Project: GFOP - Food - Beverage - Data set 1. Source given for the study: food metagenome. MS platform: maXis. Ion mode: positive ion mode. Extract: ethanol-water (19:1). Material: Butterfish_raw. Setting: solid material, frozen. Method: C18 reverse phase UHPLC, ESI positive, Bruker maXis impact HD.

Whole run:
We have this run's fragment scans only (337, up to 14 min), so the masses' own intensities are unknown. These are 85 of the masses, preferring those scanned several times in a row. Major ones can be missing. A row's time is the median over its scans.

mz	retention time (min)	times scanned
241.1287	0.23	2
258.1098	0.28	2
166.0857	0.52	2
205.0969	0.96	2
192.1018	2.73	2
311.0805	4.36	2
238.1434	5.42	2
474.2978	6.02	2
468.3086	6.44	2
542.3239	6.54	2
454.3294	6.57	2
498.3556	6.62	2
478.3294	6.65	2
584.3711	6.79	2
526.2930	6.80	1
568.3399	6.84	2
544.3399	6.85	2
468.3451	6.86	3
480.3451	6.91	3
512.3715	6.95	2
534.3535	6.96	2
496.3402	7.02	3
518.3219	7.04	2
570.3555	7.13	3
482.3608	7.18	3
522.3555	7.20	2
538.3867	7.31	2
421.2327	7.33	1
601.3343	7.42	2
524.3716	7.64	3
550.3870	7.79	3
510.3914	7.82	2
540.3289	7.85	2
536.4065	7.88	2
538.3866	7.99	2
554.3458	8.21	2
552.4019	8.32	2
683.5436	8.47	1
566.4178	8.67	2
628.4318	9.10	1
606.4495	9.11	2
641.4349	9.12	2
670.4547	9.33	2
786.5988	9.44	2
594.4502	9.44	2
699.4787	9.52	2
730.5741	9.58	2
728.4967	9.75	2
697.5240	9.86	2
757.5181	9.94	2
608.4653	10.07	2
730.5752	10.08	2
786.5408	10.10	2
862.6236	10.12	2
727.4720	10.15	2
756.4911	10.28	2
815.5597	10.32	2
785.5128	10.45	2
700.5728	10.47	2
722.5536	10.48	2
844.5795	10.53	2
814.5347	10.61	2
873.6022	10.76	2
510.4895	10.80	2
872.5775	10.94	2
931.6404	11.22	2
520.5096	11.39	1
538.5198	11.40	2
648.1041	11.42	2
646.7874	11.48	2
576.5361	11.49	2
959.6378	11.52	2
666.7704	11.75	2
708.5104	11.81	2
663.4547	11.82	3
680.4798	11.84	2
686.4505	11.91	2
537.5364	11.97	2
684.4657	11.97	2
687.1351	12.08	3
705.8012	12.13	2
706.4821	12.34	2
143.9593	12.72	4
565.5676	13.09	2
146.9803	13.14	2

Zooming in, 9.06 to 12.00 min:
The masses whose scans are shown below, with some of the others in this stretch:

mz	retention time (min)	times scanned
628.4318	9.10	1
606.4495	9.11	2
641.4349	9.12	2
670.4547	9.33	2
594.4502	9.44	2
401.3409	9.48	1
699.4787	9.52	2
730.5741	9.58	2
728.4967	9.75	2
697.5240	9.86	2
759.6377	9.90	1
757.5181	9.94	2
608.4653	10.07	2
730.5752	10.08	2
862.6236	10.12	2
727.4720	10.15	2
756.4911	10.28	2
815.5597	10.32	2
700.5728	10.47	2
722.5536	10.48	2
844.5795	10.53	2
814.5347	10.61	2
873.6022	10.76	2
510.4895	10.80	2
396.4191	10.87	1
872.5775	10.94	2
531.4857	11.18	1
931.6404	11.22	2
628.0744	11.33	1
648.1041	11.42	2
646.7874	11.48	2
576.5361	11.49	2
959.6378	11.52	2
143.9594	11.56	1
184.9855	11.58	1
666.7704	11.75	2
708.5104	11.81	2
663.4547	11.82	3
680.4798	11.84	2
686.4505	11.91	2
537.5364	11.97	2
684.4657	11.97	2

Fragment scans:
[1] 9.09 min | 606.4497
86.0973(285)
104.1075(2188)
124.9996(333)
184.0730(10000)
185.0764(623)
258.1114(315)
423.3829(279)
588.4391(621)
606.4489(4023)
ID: LPC 24:1, C32H64NO7P, [M+H]+; lysophosphatidylcholine by its class-specific fragments.
Annotated peaks: 104.1075 C5H14NO+; 588.4391 C32H63NO6P+ loss of H2O; 606.4489 precursor

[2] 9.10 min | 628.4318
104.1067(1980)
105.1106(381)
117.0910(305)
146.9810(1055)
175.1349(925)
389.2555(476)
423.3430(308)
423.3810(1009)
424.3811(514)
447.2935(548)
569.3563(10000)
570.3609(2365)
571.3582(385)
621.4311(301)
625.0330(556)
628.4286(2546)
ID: Elutes with scan 1, and together they fit one molecule, C32H64NO7P, as [M+H]+ there and [M+Na]+ here. [M+Na]+ of LPC 24:1, C32H64NO7P. (p = 0.95).
Annotated peaks: 104.1067 C5H14NO+; 423.3810 C25H52NaO3+; 569.3563 C29H55NaO7P+ loss of C3H9N; 628.4286 precursor

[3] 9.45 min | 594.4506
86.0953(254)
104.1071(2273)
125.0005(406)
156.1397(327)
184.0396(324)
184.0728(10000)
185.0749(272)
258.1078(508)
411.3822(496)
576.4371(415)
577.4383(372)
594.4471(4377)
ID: [M+H]+ of LPC 23:0, C31H64NO7P (rule-based lipid annotation).
Annotated peaks: 104.1071 C5H14NO+; 125.0005 C2H6O4P+; 411.3822 C26H51O3+; 576.4371 C31H63NO6P+ loss of H2O; 594.4471 precursor

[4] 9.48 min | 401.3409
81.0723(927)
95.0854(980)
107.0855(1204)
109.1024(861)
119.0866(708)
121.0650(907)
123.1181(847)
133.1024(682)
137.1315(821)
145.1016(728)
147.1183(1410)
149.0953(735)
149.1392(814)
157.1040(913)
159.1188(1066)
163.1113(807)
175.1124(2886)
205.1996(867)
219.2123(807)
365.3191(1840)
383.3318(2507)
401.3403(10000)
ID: Ion formula C27H45O2+; adduct and structure open. (p = 1.00).
Structure candidates for C27H44O2 [M+H]+, most likely first: 13% 7-Oxocholesterol, CC(C)CCCC(C)C1CCC2C3C(=O)C=C4CC(O)CCC4(C)C3CCC12C; 7% Calcidiol, C=C1CCC(O)CC1=CC=C1CCCC2(C)C1CCC2C(C)CCCC(C)(C)O; 7% CC(C)CCC1OC1(C)C1CCC2C3CC=C4CC(O)CCC4(C)C3CCC21C; 73% not listed
Annotated peaks: 95.0854 C7H11+; 107.0855 C8H11+; 119.0866 C9H11+; 121.0650 C8H9O+; 123.1181 C9H15+; 133.1024 C10H13+; 145.1016 C11H13+; 163.1113 C11H15O+; 175.1124 C12H15O+; 219.2123 C16H27+; 365.3191 C27H41+ loss of 2 H2O; 383.3318 C27H43O+ loss of H2O; 401.3403 precursor

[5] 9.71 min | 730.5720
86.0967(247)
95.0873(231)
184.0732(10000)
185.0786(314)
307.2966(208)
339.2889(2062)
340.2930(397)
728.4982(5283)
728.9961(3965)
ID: Ion formula C41H81NO7P+; adduct and structure open. (p = 1.00).
Annotated peaks: 339.2889 C21H39O3+

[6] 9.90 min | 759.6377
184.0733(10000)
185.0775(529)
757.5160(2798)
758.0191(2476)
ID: sphingomyelin; SM 38:1;O2; C43H87N2O6P; [M+H]+. Only the total of carbons and double bonds is known.

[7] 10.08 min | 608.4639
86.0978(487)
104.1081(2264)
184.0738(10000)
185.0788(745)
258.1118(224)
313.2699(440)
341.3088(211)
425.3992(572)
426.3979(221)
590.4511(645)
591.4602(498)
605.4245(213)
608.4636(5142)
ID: [M+H]+ of LPC 24:0, C32H66NO7P (rule-based lipid annotation).
Annotated peaks: 104.1081 C5H14NO+; 425.3992 C27H53O3+; 608.4636 precursor

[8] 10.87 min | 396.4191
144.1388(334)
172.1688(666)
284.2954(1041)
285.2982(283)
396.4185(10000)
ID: Ion formula C26H54NO+; adduct and structure open. (p = 0.99).
Structure candidates for C26H53NO [M+H]+, most likely first: 9% N-octyloctadecanamide, CCCCCCCCCCCCCCCCCC(=O)NCCCCCCCC; 7% 16-methyl-N-octylheptadecanamide, CCCCCCCCNC(=O)CCCCCCCCCCCCCCC(C)C; 3% N,N-dibutyloctadecanamide, CCCCCCCCCCCCCCCCCC(=O)N(CCCC)CCCC; 81% not listed
Annotated peaks: 144.1388 C8H18NO+; 284.2954 C18H38NO+; 396.4185 precursor

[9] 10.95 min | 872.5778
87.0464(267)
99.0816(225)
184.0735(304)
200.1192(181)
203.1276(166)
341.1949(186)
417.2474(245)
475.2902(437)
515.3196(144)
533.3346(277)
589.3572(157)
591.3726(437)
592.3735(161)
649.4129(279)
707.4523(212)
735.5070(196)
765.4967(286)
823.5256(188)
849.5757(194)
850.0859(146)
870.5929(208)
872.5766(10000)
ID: Best ion formula, uncertain: C50H83NO9P+. A better scan would help confirm this.

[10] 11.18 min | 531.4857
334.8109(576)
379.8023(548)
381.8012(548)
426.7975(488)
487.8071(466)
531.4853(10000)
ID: Ion formula C32H64N2NaO2+; adduct and structure open. This ion alone may not settle the call.

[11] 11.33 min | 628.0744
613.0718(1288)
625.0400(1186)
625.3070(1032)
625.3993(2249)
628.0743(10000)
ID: Likely inorganic or metal-containing ion. A better scan would help confirm this. (p = 0.72)

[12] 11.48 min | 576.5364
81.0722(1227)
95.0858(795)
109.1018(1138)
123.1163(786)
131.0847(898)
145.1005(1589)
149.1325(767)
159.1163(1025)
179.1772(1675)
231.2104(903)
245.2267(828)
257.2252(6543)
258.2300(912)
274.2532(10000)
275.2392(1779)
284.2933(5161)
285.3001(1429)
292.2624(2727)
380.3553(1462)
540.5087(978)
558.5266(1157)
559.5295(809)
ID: Best ion formula, uncertain: C37H70NO3+. A better scan would help confirm this.

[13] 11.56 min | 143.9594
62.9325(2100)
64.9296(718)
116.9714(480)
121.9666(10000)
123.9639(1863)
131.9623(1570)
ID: Likely inorganic or metal-containing ion. (p = 0.80)

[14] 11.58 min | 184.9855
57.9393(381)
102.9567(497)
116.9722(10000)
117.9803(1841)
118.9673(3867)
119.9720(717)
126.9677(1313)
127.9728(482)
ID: Likely inorganic or metal-containing ion. (p = 0.80)

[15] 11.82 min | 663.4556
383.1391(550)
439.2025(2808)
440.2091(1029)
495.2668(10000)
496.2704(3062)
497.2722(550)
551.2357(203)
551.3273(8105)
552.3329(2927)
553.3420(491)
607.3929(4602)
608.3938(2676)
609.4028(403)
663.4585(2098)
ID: C42H63O4P, seen as [M+H]+. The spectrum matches Tris(2,4-di-tert-butylphenyl)phosphate, CC(C)(C)c1ccc(OP(=O)(Oc2ccc(C(C)(C)C)cc2C(C)(C)C)Oc2ccc(C(C)(C)C)cc2C(C)(C)C)c(C(C)(C)C)c1 (MSI level 2).
Annotated peaks: 439.2025 C26H32O4P+; 495.2668 C30H40O4P+; 551.3273 C34H48O4P+; 607.3929 C38H56O4P+ loss of C4H8; 663.4585 precursor

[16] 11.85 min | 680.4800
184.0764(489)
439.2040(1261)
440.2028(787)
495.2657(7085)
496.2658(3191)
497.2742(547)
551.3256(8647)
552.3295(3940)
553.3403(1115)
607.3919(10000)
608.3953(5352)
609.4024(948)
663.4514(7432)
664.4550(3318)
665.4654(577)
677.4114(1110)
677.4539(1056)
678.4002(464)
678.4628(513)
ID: Comes out with scan 15, and the two masses fit one molecule, C42H63O4P, as [M+H]+ there and [M+NH4]+ here. So this ion is probably C42H67NO4P+.

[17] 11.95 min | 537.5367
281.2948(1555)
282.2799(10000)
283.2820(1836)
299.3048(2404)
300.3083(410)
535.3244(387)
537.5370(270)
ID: [M+H]+ of C34H68N2O2; a weak lead is N-[2-(hexadecanoylamino)ethyl]hexadecanamide, CCCCCCCCCCCCCCCC(=O)NCCNC(=O)CCCCCCCCCCCCCCC or something close to it. (p = 0.68).
Annotated peaks: 281.2948 C18H37N2+; 282.2799 C18H36NO+; 299.3048 C18H39N2O+; 537.5370 precursor

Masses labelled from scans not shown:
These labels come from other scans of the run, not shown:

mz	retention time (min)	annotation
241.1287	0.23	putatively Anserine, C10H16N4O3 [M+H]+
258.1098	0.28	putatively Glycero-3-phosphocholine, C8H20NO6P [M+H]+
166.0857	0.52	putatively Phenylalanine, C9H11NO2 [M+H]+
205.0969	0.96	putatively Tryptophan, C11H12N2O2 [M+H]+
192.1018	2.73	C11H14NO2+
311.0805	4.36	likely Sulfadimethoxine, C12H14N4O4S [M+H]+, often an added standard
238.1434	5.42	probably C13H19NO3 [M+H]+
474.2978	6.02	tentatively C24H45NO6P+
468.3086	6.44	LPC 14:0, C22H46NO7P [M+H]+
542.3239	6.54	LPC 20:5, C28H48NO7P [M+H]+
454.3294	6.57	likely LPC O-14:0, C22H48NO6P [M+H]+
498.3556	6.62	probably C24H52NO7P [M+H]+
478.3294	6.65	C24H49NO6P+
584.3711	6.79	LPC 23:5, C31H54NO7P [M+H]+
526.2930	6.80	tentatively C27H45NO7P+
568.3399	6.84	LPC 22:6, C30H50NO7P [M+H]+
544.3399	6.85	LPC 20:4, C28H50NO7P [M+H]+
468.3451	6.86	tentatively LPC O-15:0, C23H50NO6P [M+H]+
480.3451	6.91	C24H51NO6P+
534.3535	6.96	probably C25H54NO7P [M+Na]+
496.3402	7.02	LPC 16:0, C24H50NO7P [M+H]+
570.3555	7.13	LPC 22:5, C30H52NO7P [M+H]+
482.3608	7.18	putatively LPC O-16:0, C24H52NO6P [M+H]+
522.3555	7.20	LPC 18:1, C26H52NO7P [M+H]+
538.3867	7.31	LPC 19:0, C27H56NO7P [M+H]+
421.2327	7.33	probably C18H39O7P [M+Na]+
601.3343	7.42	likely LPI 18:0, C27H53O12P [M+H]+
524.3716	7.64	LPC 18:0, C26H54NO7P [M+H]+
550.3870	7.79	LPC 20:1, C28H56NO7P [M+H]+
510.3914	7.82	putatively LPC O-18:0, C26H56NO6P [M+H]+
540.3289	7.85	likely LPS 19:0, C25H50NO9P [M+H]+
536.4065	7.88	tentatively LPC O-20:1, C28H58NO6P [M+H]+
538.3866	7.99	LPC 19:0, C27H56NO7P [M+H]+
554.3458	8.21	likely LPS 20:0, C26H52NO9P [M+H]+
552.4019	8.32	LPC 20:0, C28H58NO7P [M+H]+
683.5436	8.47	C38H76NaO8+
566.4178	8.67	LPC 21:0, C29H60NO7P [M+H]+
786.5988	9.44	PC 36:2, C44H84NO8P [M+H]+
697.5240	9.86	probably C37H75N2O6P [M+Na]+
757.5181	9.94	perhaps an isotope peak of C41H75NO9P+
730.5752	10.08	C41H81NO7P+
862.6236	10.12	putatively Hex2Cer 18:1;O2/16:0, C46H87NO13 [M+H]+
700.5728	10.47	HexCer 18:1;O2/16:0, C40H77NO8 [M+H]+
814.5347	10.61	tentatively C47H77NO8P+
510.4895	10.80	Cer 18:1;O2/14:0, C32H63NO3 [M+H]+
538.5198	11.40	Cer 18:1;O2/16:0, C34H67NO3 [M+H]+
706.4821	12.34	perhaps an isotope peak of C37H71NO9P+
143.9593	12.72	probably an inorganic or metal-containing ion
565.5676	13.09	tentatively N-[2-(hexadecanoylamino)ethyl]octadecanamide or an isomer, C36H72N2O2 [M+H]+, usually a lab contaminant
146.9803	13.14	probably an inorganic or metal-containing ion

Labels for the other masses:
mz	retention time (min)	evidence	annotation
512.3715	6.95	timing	probably [M+H]+ of the molecule that gives 534.3535 (C25H54NO7P)
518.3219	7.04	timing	probably [M+Na]+ of the molecule that gives 496.3402 (LPC 16:0)
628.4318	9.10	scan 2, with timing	probably [M+Na]+ of the molecule that gives 606.4495 (LPC 24:1)
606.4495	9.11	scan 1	LPC 24:1, C32H64NO7P [M+H]+
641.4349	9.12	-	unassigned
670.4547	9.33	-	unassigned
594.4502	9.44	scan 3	LPC 23:0, C31H64NO7P [M+H]+
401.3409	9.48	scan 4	C27H45O2+
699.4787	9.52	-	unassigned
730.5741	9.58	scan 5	C41H81NO7P+
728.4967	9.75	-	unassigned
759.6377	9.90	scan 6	SM 38:1;O2, C43H87N2O6P [M+H]+
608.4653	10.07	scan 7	LPC 24:0, C32H66NO7P [M+H]+
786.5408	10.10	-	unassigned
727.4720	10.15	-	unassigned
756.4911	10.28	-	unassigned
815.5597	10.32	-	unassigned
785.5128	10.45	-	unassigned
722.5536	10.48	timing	probably [M+Na]+ of the molecule that gives 700.5728 (HexCer 18:1;O2/16:0)
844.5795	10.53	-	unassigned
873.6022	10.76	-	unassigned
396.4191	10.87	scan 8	C26H54NO+
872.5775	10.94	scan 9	tentatively C50H83NO9P+
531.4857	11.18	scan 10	probably C32H64N2NaO2+
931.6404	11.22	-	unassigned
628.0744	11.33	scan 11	probably an inorganic or metal-containing ion
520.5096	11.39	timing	probably [M+H-H2O]+ of the molecule that gives 538.5198 (Cer 18:1;O2/16:0)
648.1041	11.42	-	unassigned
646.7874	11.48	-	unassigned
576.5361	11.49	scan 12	tentatively C37H70NO3+
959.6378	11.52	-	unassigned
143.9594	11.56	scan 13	probably an inorganic or metal-containing ion
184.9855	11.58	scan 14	probably an inorganic or metal-containing ion
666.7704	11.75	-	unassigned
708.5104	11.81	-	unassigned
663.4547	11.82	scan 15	putatively Tris(2,4-di-tert-butylphenyl)phosphate, C42H63O4P [M+H]+, usually a lab contaminant
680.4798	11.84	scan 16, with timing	probably [M+NH4]+ of the molecule that gives 663.4547 (putatively Tris(2,4-di-tert-butylphenyl)phosphate), usually a lab contaminant
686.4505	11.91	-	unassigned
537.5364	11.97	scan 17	tentatively N-[2-(hexadecanoylamino)ethyl]hexadecanamide or an isomer, C34H68N2O2 [M+H]+, usually a lab contaminant
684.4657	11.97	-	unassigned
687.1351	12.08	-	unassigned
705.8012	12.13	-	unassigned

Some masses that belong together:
- At 6.96 min, 2 masses probably come from one molecule, C25H54NO7P: 534.3535 [M+Na]+ and 512.3715 [M+H]+.
- At 7.02 min, 2 masses probably come from one molecule, LPC 16:0 (C24H50NO7P): 496.3402 [M+H]+ and 518.3219 [M+Na]+.
- At 9.11 min, 2 masses probably come from one molecule, LPC 24:1 (C32H64NO7P): 606.4495 [M+H]+ and 628.4318 [M+Na]+.
- At 10.47 min, 2 masses probably come from one molecule, HexCer 18:1;O2/16:0 (C40H77NO8): 700.5728 [M+H]+ and 722.5536 [M+Na]+.
- At 11.40 min, 2 masses probably come from one molecule, Cer 18:1;O2/16:0 (C34H67NO3): 538.5198 [M+H]+ and 520.5096 [M+H-H2O]+.
- At 11.82 min, 2 masses probably come from one molecule, putatively Tris(2,4-di-tert-butylphenyl)phosphate (C42H63O4P), usually a lab contaminant: 663.4547 [M+H]+ and 680.4798 [M+NH4]+.